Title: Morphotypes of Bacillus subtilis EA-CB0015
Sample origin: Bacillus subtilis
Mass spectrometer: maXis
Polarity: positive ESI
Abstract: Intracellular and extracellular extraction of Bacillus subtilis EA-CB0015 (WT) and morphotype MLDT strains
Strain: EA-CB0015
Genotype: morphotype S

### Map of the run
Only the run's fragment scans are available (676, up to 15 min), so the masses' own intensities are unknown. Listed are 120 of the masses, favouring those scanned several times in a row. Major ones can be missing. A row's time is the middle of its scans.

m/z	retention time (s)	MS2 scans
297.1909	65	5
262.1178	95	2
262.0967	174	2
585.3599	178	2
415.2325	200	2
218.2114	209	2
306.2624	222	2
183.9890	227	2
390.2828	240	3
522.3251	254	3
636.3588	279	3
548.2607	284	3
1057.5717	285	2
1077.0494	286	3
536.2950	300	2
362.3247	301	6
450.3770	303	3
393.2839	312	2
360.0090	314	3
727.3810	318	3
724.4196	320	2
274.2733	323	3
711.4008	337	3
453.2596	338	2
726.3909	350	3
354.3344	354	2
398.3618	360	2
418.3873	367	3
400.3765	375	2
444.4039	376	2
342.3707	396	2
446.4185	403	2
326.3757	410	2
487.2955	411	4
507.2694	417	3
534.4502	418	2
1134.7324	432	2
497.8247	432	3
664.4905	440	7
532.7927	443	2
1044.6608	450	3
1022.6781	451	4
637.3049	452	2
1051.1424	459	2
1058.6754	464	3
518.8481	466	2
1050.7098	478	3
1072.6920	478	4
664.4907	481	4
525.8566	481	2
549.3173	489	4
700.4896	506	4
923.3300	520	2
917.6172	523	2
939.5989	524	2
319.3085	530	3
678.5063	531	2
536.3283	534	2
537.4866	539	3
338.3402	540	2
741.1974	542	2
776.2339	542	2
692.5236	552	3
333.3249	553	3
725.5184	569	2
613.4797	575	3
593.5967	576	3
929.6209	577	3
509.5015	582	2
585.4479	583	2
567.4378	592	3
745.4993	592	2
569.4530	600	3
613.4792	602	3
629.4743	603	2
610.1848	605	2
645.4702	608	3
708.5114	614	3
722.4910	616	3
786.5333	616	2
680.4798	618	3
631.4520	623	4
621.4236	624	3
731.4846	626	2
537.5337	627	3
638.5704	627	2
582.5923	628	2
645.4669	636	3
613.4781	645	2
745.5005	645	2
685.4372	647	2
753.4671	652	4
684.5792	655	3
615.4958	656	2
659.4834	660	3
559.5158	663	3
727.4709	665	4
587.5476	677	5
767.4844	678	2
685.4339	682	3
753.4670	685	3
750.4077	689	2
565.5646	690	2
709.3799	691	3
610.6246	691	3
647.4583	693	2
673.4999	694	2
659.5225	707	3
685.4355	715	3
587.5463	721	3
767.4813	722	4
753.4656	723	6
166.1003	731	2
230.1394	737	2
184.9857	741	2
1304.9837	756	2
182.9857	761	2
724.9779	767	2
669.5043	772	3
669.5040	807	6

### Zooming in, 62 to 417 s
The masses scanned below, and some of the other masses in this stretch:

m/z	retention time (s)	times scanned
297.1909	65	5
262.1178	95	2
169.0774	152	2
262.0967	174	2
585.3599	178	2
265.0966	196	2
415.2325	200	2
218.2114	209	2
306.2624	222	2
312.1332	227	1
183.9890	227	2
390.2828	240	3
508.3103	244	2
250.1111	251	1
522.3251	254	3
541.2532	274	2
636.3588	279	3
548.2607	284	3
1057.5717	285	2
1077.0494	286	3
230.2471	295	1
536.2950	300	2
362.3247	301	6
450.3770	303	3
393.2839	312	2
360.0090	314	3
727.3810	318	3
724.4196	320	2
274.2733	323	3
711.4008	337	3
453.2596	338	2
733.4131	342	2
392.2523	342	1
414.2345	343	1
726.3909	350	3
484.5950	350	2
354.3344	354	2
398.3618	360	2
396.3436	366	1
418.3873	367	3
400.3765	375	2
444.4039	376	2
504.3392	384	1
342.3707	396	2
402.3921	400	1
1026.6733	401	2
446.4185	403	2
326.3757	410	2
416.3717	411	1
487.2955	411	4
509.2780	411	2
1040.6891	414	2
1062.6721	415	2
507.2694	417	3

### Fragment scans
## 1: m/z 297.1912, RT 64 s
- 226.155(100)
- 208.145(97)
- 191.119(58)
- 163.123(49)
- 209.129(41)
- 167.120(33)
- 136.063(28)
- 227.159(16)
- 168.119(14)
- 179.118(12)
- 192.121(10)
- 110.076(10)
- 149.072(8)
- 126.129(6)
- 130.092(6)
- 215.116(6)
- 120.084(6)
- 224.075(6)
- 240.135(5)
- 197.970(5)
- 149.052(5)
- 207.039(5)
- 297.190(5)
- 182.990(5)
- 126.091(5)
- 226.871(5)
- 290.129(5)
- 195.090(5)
Tentative composition C14H25N4O3+. A better scan would help confirm this.
Fragment ions: 297.190 C14H25N4O3+ precursor; 240.135 C11H18N3O3+ loss of C3H7N; 226.155 C11H20N3O2+ loss of C3H5NO; 215.116 C8H15N4O3+ loss of C6H10; 209.129 C11H17N2O2+ loss of C3H8N2O; 208.145 C11H18N3O+ loss of C3H7NO2; 191.119 C11H15N2O+; 179.118 C10H15N2O+; 163.123 C10H15N2+; 149.072 C8H9N2O+; 126.129 C8H16N+; 126.091 C7H12NO+

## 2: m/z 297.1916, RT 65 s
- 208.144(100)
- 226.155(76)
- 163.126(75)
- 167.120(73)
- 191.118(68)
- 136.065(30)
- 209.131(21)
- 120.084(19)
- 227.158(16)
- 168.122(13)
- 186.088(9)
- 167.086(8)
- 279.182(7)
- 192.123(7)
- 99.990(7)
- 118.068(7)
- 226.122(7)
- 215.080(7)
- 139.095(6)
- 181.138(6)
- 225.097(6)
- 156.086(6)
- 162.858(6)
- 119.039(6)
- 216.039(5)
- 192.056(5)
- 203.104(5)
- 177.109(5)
Tentative composition C14H25N4O3+. A better scan would help confirm this.
Fragment ions: 279.182 C14H23N4O2+ loss of H2O; 226.155 C11H20N3O2+ loss of C3H5NO; 225.097 C9H13N4O3+ loss of C5H12; 209.131 C11H17N2O2+ loss of C3H8N2O; 208.144 C11H18N3O+ loss of C3H7NO2; 191.118 C11H15N2O+; 186.088 C7H12N3O3+; 167.120 C9H15N2O+

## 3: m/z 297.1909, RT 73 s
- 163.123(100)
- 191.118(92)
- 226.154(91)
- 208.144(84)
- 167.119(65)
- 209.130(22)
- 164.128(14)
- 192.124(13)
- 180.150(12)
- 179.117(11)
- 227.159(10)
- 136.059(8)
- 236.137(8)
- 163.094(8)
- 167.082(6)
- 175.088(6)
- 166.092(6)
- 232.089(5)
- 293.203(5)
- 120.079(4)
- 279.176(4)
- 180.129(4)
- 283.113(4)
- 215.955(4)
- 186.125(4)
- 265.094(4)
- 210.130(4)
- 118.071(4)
Tentative composition C14H25N4O3+.
Fragment ions: 226.154 C11H20N3O2+ loss of C3H5NO; 209.130 C11H17N2O2+ loss of C3H8N2O; 208.144 C11H18N3O+ loss of C3H7NO2; 191.118 C11H15N2O+; 180.150 C10H18N3+; 179.117 C10H15N2O+; 167.119 C9H15N2O+; 167.082 C8H11N2O2+; 163.123 C10H15N2+

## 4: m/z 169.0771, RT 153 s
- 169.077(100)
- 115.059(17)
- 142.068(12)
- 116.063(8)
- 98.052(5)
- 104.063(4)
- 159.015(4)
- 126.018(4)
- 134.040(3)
Ion formula C11H9N2+; adduct and structure open. A better scan would help confirm this.

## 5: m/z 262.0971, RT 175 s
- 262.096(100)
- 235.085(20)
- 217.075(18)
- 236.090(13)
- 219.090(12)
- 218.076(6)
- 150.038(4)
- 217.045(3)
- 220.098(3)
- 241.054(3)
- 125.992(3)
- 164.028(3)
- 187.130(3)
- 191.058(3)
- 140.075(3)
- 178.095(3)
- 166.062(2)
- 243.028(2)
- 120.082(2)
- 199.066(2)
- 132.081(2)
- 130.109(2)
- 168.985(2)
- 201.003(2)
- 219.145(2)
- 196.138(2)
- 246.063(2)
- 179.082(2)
Tentative composition C16H12N3O+. A better scan would help confirm this.

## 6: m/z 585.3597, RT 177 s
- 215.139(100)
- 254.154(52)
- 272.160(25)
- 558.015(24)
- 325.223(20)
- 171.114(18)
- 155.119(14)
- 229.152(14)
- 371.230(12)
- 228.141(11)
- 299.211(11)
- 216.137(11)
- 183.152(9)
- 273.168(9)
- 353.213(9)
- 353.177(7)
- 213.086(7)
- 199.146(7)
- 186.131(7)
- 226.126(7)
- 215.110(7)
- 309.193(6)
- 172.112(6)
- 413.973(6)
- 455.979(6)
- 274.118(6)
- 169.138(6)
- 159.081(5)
Ion C27H49N6O8+, likely [M+H]+ of C27H48N6O8; structure open. A better scan would help confirm this.
Fragment ions: 371.230 C17H31N4O5+; 353.213 C12H29N6O6+; 353.177 C11H25N6O7+; 274.118 C14H16N3O3+; 273.168 C10H21N6O3+; 254.154 C17H20NO+; 215.139 C10H19N2O3+; 213.086 C9H13N2O4+; 199.146 C10H19N2O2+; 172.112 C12H14N+; 171.114 C8H15N2O2+; 159.081 C11H11O+; 155.119 C8H15N2O+

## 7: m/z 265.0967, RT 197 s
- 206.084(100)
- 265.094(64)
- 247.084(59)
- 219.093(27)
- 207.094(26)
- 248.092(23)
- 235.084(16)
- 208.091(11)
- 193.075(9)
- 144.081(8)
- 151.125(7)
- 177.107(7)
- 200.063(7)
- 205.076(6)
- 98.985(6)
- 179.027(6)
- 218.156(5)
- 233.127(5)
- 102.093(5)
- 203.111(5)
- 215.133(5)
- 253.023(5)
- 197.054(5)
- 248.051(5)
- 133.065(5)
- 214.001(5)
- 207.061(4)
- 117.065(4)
Mass differences fit CH2O2 to 219.093. By mass alone: 144.081 C10H10N+.

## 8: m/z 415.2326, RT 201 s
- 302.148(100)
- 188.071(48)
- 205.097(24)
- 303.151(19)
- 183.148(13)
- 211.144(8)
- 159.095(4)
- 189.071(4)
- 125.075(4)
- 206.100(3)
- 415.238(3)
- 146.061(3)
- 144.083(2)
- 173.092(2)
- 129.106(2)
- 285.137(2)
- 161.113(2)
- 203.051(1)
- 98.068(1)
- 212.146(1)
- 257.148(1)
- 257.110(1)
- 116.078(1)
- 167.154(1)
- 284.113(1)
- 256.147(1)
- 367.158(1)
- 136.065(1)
[M+H]+ of C22H30N4O4; a weak lead is CCC(C)C(N)C(=O)N1CCCC1C(=O)NC(Cc1c[nH]c2ccccc12)C(=O)O or something close to it.
Structure candidates for C22H30N4O4 [M+H]+, most likely first: CCC(C)C(N)C(=O)N1CCCC1C(=O)NC(Cc1c[nH]c2ccccc12)C(=O)O 0.24; CC(C)CC(N)C(=O)N1CCCC1C(=O)NC(Cc1c[nH]c2ccccc12)C(=O)O 0.16; none of these 0.60
Fragment ions: 415.238 C22H31N4O4+ precursor; 302.148 C16H20N3O3+; 211.144 C11H19N2O2+; 205.097 C11H13N2O2+; 188.071 C11H10NO2+; 183.148 C10H19N2O+

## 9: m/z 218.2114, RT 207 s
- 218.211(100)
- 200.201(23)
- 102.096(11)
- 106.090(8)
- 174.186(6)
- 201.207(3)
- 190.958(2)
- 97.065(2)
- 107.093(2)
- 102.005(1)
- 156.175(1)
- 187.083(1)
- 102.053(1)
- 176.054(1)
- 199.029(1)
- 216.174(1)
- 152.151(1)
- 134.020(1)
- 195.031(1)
Ion C12H28NO2+, likely [M+H]+ of C12H27NO2; structure open. Likely class: Organonitrogen compounds.
Structure candidates for C12H27NO2 [M+H]+, most likely first: 2-[2-hydroxyethyl(octyl)amino]ethanol, CCCCCCCCN(CCO)CCO 0.43; none of these 0.57
Fragment ions: 218.211 C12H28NO2+ precursor; 200.201 C12H26NO+ loss of H2O; 174.186 C10H24NO+ loss of C2H4O; 156.175 C10H22N+ loss of C2H6O2; 97.065 C6H9O+

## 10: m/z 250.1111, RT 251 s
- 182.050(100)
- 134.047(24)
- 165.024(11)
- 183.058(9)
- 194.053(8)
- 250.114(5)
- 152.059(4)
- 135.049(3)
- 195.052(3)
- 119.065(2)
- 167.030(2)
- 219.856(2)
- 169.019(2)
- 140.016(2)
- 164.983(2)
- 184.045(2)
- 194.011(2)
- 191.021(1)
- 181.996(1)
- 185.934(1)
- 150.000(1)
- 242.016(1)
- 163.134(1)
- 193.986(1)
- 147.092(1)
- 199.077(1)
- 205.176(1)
Ion C11H16N5S+, likely [M+H]+ of C11H15N5S; structure open. Likely class: Imidazopyrimidines.
Structure candidates for C11H15N5S [M+H]+, most likely first: N-(3-methylbut-2-enyl)-2-methylsulfanyl-7H-purin-6-amine, CSc1nc(NCC=C(C)C)c2[nH]cnc2n1 0.34; none of these 0.66
Fragment ions: 250.114 C11H16N5S+ precursor; 182.050 C6H8N5S+ loss of C5H8; 165.024 C6H5N4S+ loss of C5H11N; 134.047 C5H4N5+

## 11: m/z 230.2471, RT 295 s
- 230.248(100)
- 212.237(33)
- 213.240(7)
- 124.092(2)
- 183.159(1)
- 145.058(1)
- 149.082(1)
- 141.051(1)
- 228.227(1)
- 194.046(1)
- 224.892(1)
Ion formula C14H32NO+; adduct and structure open.
Fragment ions: 230.248 C14H32NO+ precursor; 212.237 C14H30N+ loss of H2O

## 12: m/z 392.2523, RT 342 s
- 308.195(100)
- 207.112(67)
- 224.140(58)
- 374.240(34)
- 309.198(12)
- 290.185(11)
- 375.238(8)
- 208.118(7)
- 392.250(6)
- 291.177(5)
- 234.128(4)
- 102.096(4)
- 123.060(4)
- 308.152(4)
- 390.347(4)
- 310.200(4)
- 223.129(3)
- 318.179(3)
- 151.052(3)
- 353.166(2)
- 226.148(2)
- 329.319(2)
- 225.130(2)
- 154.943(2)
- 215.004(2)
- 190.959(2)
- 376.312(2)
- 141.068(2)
Ion C21H34N3O4+, likely [M+H]+ of C21H33N3O4; structure open.
Structure candidates for C21H33N3O4 [M+H]+, most likely first: CC(C)(C)C(=O)Nc1cc(NC(=O)C(C)(C)C)c(O)c(NC(=O)C(C)(C)C)c1 (in silico) 0.04; CC(C)CC(=O)Nc1cc(NC(=O)CC(C)C)c(O)c(NC(=O)CC(C)C)c1 (in silico) 0.04; CCCCC(=O)Nc1cc(NC(=O)CCCC)c(O)c(NC(=O)CCCC)c1 (in silico) 0.03; none of these 0.89
Fragment ions: 308.195 C16H26N3O3+ loss of C5H8O; 290.185 C16H24N3O2+; 224.140 C11H18N3O2+; 207.112 C11H15N2O2+

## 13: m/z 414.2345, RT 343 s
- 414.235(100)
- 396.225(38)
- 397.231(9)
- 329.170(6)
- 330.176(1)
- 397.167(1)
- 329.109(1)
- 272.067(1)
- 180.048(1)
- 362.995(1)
Appears at about the same time as scan 12, and together they fit one molecule, C21H33N3O4, as [M+H]+ there and [M+Na]+ here. So this ion is probably C21H33N3NaO4+.
Fragment ions: 414.235 C21H33N3NaO4+ precursor; 396.225 C21H31N3NaO3+ loss of H2O

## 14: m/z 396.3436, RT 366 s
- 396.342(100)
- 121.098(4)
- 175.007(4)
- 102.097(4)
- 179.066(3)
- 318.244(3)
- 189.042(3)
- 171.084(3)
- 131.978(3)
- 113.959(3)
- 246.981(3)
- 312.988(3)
Ion formula C22H47NNaO3+; adduct and structure open. Another ion of the same compound would help confirm this.

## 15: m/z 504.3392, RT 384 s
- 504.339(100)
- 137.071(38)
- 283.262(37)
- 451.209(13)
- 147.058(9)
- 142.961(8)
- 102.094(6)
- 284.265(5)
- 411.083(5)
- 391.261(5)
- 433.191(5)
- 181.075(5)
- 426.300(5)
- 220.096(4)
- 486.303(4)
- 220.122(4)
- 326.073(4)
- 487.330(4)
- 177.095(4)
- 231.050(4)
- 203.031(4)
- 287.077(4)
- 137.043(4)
Ion C26H47N3NaO5+, likely [M+Na]+ of C26H47N3O5; structure open. Another ion of the same compound would help confirm this.
Fragment ions: 504.339 C26H47N3NaO5+ precursor; 137.071 C7H9N2O+

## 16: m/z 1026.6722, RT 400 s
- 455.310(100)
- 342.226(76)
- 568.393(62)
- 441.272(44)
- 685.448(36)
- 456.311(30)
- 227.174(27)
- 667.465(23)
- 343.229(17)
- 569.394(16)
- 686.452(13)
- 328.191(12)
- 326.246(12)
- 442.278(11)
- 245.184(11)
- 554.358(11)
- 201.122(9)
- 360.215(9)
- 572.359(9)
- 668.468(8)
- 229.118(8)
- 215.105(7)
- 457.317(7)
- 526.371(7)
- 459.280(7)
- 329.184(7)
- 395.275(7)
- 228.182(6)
[M+H]+ of C51H91N7O14; a weak lead is CC(C)CCCCCCCC(O)CC(=O)NC(CCC(=O)O)C(=O)NC(CC(C)C)C(=O)NC(CC(C)C)C(=O)NC(C(=O)NC(CC(=O)O)C(=O)NC(CC(C)C)C(=O)NC(CC(C)C)C(=O)O)C(C)C or something close to it. Likely class: Carboxylic acids and derivatives.
Structure candidates for C51H91N7O14 [M+H]+, most likely first: CC(C)CCCCCCCC(O)CC(=O)NC(CCC(=O)O)C(=O)NC(CC(C)C)C(=O)NC(CC(C)C)C(=O)NC(C(=O)NC(CC(=O)O)C(=O)NC(CC(C)C)C(=O)NC(CC(C)C)C(=O)O)C(C)C 0.31; none of these 0.69
Fragment ions: 326.246 C17H32N3O3+; 229.118 C10H17N2O4+; 228.182 C10H22N5O+

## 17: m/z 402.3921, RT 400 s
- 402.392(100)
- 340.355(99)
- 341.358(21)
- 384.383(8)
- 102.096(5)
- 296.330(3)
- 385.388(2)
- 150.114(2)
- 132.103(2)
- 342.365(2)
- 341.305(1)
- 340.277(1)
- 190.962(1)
Ion formula C24H52NO3+; adduct and structure open.

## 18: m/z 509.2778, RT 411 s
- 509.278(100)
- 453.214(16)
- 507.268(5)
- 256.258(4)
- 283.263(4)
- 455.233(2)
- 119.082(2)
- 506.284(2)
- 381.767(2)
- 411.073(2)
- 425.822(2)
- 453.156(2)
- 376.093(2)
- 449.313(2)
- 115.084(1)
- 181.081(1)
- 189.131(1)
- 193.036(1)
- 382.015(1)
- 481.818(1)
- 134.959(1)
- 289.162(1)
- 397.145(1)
Ion formula C29H43NaO4P+; adduct and structure open. Another ion of the same compound would help confirm this.

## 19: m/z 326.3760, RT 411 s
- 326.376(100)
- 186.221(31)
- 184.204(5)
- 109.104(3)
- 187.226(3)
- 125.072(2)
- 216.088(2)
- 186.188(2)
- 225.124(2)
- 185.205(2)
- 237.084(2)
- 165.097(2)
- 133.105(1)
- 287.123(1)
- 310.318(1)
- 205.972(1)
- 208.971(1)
Didecyl-dimethylammonium, CCCCCCCCCC[N+](C)(C)CCCCCCCCCC or a close isomer (C22H48N, [M]+).
Structure candidates for C22H48N [M]+, most likely first: Didecyl-dimethylammonium, CCCCCCCCCC[N+](C)(C)CCCCCCCCCC 0.43; decyl-dimethyl-(8-methylnonyl)azanium, CCCCCCCCCC[N+](C)(C)CCCCCCCC(C)C 0.04; none of these 0.53
Fragment ions: 326.376 C22H48N+ precursor; 186.221 C12H28N+

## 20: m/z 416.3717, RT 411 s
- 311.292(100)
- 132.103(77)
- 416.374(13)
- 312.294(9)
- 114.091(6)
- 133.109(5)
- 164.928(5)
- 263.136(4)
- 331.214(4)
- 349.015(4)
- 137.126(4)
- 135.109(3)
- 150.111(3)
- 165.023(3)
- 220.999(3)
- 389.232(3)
Ion formula C24H50NO4+; adduct and structure open. A better scan would help confirm this.

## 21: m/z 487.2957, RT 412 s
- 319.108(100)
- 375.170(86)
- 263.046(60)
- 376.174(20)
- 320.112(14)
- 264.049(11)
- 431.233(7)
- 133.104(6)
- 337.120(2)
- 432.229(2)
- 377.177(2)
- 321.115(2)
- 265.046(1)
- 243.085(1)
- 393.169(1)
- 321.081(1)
Tentatively CC(C)(C)c1cc2c(c(C(C)(C)C)c1)OP(=O)(O)Oc1c(cc(C(C)(C)C)cc1C(C)(C)C)C2 (C29H43O4P, [M+H]+).
Structure candidates for C29H43O4P [M+H]+, most likely first: CC(C)(C)c1cc2c(c(C(C)(C)C)c1)OP(=O)(O)Oc1c(cc(C(C)(C)C)cc1C(C)(C)C)C2 0.53; CC(C)(C)c1ccc2c(C(C)(C)C)c1Cc1c(C(C)(C)C)ccc(c1C(C)(C)C)OP(=O)(O)O2 0.04; COP1(=O)Oc2c(cc(C(C)(C)C)cc2C(C)(C)C)-c2cc(C(C)(C)C)cc(C(C)(C)C)c2O1 0.04; CC(C)(C)c1cc2c(c(C(C)(C)C)c1)Cc1c(cc(C(C)(C)C)cc1C(C)(C)C)OP(=O)(O)O2 0.04; none of these 0.35
Fragment ions: 431.233 C25H36O4P+ loss of C4H8; 375.170 C21H28O4P+; 319.108 C17H20O4P+; 263.046 C13H12O4P+

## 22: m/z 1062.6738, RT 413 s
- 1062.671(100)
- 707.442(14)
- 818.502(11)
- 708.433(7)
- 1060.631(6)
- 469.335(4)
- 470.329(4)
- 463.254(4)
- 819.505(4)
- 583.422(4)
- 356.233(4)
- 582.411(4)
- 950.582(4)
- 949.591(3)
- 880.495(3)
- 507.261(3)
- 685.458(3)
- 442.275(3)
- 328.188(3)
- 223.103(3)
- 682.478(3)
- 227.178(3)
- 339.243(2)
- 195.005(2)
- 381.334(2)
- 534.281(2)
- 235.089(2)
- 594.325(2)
Ion C52H93N7NaO14+, likely [M+Na]+ of C52H93N7O14; structure open. Another ion of the same compound would help confirm this.
Fragment ions: 1062.671 C52H93N7NaO14+ precursor; 223.103 C6H15N4O5+

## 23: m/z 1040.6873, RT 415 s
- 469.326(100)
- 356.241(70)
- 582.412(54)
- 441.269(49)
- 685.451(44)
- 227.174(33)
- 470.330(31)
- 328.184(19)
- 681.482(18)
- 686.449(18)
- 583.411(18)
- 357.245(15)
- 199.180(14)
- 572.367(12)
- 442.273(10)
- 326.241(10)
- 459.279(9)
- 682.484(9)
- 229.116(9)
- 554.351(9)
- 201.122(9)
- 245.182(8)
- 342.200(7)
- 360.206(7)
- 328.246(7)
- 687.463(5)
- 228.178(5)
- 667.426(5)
Elutes with scan 22, and together they fit one molecule, C52H93N7O14, as [M+Na]+ there and [M+H]+ here. [M+H]+ of C52H93N7O14; a weak lead is CC(C)CCCCCCCCC(O)CC(=O)NC(CCC(=O)O)C(=O)NC(CC(C)C)C(=O)NC(CC(C)C)C(=O)NC(C(=O)NC(CC(=O)O)C(=O)NC(CC(C)C)C(=O)NC(CC(C)C)C(=O)O)C(C)C or something close to it.
Structure candidates for C52H93N7O14 [M+H]+, most likely first: CC(C)CCCCCCCCC(O)CC(=O)NC(CCC(=O)O)C(=O)NC(CC(C)C)C(=O)NC(CC(C)C)C(=O)NC(C(=O)NC(CC(=O)O)C(=O)NC(CC(C)C)C(=O)NC(CC(C)C)C(=O)O)C(C)C 0.10; Gageostatin A, CCC(C)CCCCCCCC(O)CC(=O)NC(CCC(=O)O)C(=O)NC(CC(C)C)C(=O)NC(CC(C)C)C(=O)NC(C(=O)NC(CC(=O)O)C(=O)NC(CC(C)C)C(=O)NC(CC(C)C)C(=O)O)C(C)C 0.08; CCCCCCCCCCCC(O)CC(=O)NC(CCC(=O)O)C(=O)NC(CC(C)C)C(=O)NC(CC(C)C)C(=O)NC(C(=O)NC(CC(=O)O)C(=O)NC(CC(C)C)C(=O)NC(CC(C)C)C(=O)O)C(C)C 0.07; none of these 0.75
Fragment ions: 326.241 C12H32N5O5+; 229.116 C5H17N4O6+; 199.180 C11H23N2O+

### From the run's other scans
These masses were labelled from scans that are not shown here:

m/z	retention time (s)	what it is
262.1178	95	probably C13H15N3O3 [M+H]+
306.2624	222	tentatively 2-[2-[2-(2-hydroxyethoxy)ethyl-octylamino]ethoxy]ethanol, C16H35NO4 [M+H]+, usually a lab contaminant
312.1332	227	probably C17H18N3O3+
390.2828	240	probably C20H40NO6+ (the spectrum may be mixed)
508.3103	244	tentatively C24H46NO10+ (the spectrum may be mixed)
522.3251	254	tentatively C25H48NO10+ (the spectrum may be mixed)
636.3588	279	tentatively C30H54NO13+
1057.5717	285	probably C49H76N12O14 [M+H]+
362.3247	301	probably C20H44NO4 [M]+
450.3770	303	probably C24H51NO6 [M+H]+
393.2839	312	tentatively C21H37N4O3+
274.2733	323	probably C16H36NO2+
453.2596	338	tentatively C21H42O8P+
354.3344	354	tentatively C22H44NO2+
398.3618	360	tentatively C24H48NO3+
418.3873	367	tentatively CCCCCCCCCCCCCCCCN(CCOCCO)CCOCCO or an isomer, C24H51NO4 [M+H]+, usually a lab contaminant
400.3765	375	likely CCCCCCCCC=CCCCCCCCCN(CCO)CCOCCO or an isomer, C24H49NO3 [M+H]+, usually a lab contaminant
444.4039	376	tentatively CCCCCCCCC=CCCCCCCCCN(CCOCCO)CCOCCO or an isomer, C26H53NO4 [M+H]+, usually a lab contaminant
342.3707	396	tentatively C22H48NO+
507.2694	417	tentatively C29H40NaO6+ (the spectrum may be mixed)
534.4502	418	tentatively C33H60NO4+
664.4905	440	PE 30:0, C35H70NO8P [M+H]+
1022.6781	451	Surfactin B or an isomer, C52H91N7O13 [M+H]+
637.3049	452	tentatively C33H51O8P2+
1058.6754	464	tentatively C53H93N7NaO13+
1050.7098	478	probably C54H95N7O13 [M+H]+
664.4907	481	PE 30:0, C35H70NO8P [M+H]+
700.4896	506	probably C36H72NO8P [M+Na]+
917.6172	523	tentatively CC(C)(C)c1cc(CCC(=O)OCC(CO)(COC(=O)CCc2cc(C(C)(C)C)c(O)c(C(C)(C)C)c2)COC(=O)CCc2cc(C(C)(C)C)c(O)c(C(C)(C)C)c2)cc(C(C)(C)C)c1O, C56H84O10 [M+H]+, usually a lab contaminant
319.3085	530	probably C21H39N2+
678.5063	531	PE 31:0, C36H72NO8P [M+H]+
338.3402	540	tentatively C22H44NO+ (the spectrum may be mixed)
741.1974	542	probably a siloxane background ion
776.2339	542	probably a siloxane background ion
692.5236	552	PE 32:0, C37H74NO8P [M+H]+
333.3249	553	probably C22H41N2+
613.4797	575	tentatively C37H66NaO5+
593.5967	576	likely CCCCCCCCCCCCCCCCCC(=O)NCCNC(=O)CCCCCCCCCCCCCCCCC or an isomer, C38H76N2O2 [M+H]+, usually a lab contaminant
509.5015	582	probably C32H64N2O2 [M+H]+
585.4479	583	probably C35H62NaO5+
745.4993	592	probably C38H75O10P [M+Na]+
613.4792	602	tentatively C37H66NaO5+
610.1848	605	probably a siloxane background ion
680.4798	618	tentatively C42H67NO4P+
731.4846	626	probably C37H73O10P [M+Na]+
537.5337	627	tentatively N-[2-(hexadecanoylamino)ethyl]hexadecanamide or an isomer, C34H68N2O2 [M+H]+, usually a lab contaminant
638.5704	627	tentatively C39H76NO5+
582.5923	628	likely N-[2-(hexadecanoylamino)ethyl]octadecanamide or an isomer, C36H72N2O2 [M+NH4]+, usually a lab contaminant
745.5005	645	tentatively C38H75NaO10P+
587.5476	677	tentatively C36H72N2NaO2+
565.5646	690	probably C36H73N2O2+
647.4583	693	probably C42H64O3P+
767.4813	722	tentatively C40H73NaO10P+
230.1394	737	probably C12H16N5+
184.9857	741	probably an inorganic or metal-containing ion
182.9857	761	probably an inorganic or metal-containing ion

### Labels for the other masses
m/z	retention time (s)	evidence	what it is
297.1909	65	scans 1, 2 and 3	tentatively C14H25N4O3+
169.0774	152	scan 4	probably C11H9N2+
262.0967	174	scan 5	tentatively C16H12N3O+
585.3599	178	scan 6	probably C27H48N6O8 [M+H]+
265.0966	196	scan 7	no label
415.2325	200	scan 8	tentatively CCC(C)C(N)C(=O)N1CCCC1C(=O)NC(Cc1c[nH]c2ccccc12)C(=O)O or an isomer, C22H30N4O4 [M+H]+
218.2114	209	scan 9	probably C12H27NO2 [M+H]+
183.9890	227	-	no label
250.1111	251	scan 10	probably C11H15N5S [M+H]+
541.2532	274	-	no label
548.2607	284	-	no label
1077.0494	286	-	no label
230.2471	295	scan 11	C14H32NO+
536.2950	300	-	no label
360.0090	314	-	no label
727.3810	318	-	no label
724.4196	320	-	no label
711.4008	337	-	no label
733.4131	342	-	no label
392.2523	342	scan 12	probably C21H33N3O4 [M+H]+
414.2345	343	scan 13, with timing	probably [M+Na]+ of the molecule that gives 392.2523 (C21H33N3O4)
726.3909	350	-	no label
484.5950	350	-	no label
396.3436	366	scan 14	probably C22H47NNaO3+
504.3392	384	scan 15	probably C26H47N3O5 [M+Na]+
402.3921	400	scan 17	probably C24H52NO3+
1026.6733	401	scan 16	tentatively CC(C)CCCCCCCC(O)CC(=O)NC(CCC(=O)O)C(=O)NC(CC(C)C)C(=O)NC(CC(C)C)C(=O)NC(C(=O)NC(CC(=O)O)C(=O)NC(CC(C)C)C(=O)NC(CC(C)C)C(=O)O)C(C)C or an isomer, C51H91N7O14 [M+H]+
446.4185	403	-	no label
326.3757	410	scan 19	Didecyl-dimethylammonium or an isomer, C22H48N [M]+, usually a lab contaminant
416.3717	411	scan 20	probably C24H50NO4+
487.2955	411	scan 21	tentatively CC(C)(C)c1cc2c(c(C(C)(C)C)c1)OP(=O)(O)Oc1c(cc(C(C)(C)C)cc1C(C)(C)C)C2, C29H43O4P [M+H]+, usually a lab contaminant
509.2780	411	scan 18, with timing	probably [M+Na]+ of the molecule that gives 487.2955 (C29H43O4P), usually a lab contaminant
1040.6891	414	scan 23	tentatively CC(C)CCCCCCCCC(O)CC(=O)NC(CCC(=O)O)C(=O)NC(CC(C)C)C(=O)NC(CC(C)C)C(=O)NC(C(=O)NC(CC(=O)O)C(=O)NC(CC(C)C)C(=O)NC(CC(C)C)C(=O)O)C(C)C or an isomer, C52H93N7O14 [M+H]+
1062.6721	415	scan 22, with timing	probably [M+Na]+ of the molecule that gives 1040.6891 (C52H93N7O14)
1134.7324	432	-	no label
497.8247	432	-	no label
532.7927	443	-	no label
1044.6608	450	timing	probably [M+Na]+ of the molecule that gives 1022.6781 (Surfactin B or an isomer)
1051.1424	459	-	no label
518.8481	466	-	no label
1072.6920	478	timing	probably [M+Na]+ of the molecule that gives 1050.7098 (C54H95N7O13)
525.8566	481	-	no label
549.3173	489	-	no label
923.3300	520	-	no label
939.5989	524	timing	probably [M+Na]+ of the molecule that gives 917.6172 (C56H84O10), usually a lab contaminant
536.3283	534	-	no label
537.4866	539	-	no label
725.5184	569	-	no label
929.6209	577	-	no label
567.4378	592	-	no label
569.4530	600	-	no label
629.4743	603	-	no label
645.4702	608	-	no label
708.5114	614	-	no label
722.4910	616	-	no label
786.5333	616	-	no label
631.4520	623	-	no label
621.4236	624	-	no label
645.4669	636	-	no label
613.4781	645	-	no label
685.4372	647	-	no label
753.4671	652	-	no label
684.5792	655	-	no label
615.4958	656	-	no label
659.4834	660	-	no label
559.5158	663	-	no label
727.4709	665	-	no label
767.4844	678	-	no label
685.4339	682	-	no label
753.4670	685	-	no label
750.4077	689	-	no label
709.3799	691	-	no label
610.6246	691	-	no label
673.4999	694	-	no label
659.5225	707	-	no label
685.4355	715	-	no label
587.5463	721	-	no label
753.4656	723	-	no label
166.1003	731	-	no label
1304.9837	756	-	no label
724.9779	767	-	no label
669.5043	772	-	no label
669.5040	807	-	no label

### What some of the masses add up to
- At 342 s, 2 masses probably come from one molecule, C21H33N3O4: 392.2523 [M+H]+ and 414.2345 [M+Na]+.
- At 411 s, 2 masses probably come from one molecule, tentatively CC(C)(C)c1cc2c(c(C(C)(C)C)c1)OP(=O)(O)Oc1c(cc(C(C)(C)C)cc1C(C)(C)C)C2 (C29H43O4P), usually a lab contaminant: 487.2955 [M+H]+ and 509.2780 [M+Na]+.
- At 414 s, 2 masses probably come from one molecule, tentatively CC(C)CCCCCCCCC(O)CC(=O)NC(CCC(=O)O)C(=O)NC(CC(C)C)C(=O)NC(CC(C)C)C(=O)NC(C(=O)NC(CC(=O)O)C(=O)NC(CC(C)C)C(=O)NC(CC(C)C)C(=O)O)C(C)C or an isomer (C52H93N7O14): 1040.6891 [M+H]+ and 1062.6721 [M+Na]+.
- At 451 s, 2 masses probably come from one molecule, Surfactin B or an isomer (C52H91N7O13): 1022.6781 [M+H]+ and 1044.6608 [M+Na]+.
- At 478 s, 2 masses probably come from one molecule, C54H95N7O13: 1050.7098 [M+H]+ and 1072.6920 [M+Na]+.
- At 523 s, 2 masses probably come from one molecule, tentatively CC(C)(C)c1cc(CCC(=O)OCC(CO)(COC(=O)CCc2cc(C(C)(C)C)c(O)c(C(C)(C)C)c2)COC(=O)CCc2cc(C(C)(C)C)c(O)c(C(C)(C)C)c2)cc(C(C)(C)C)c1O (C56H84O10), usually a lab contaminant: 917.6172 [M+H]+ and 939.5989 [M+Na]+.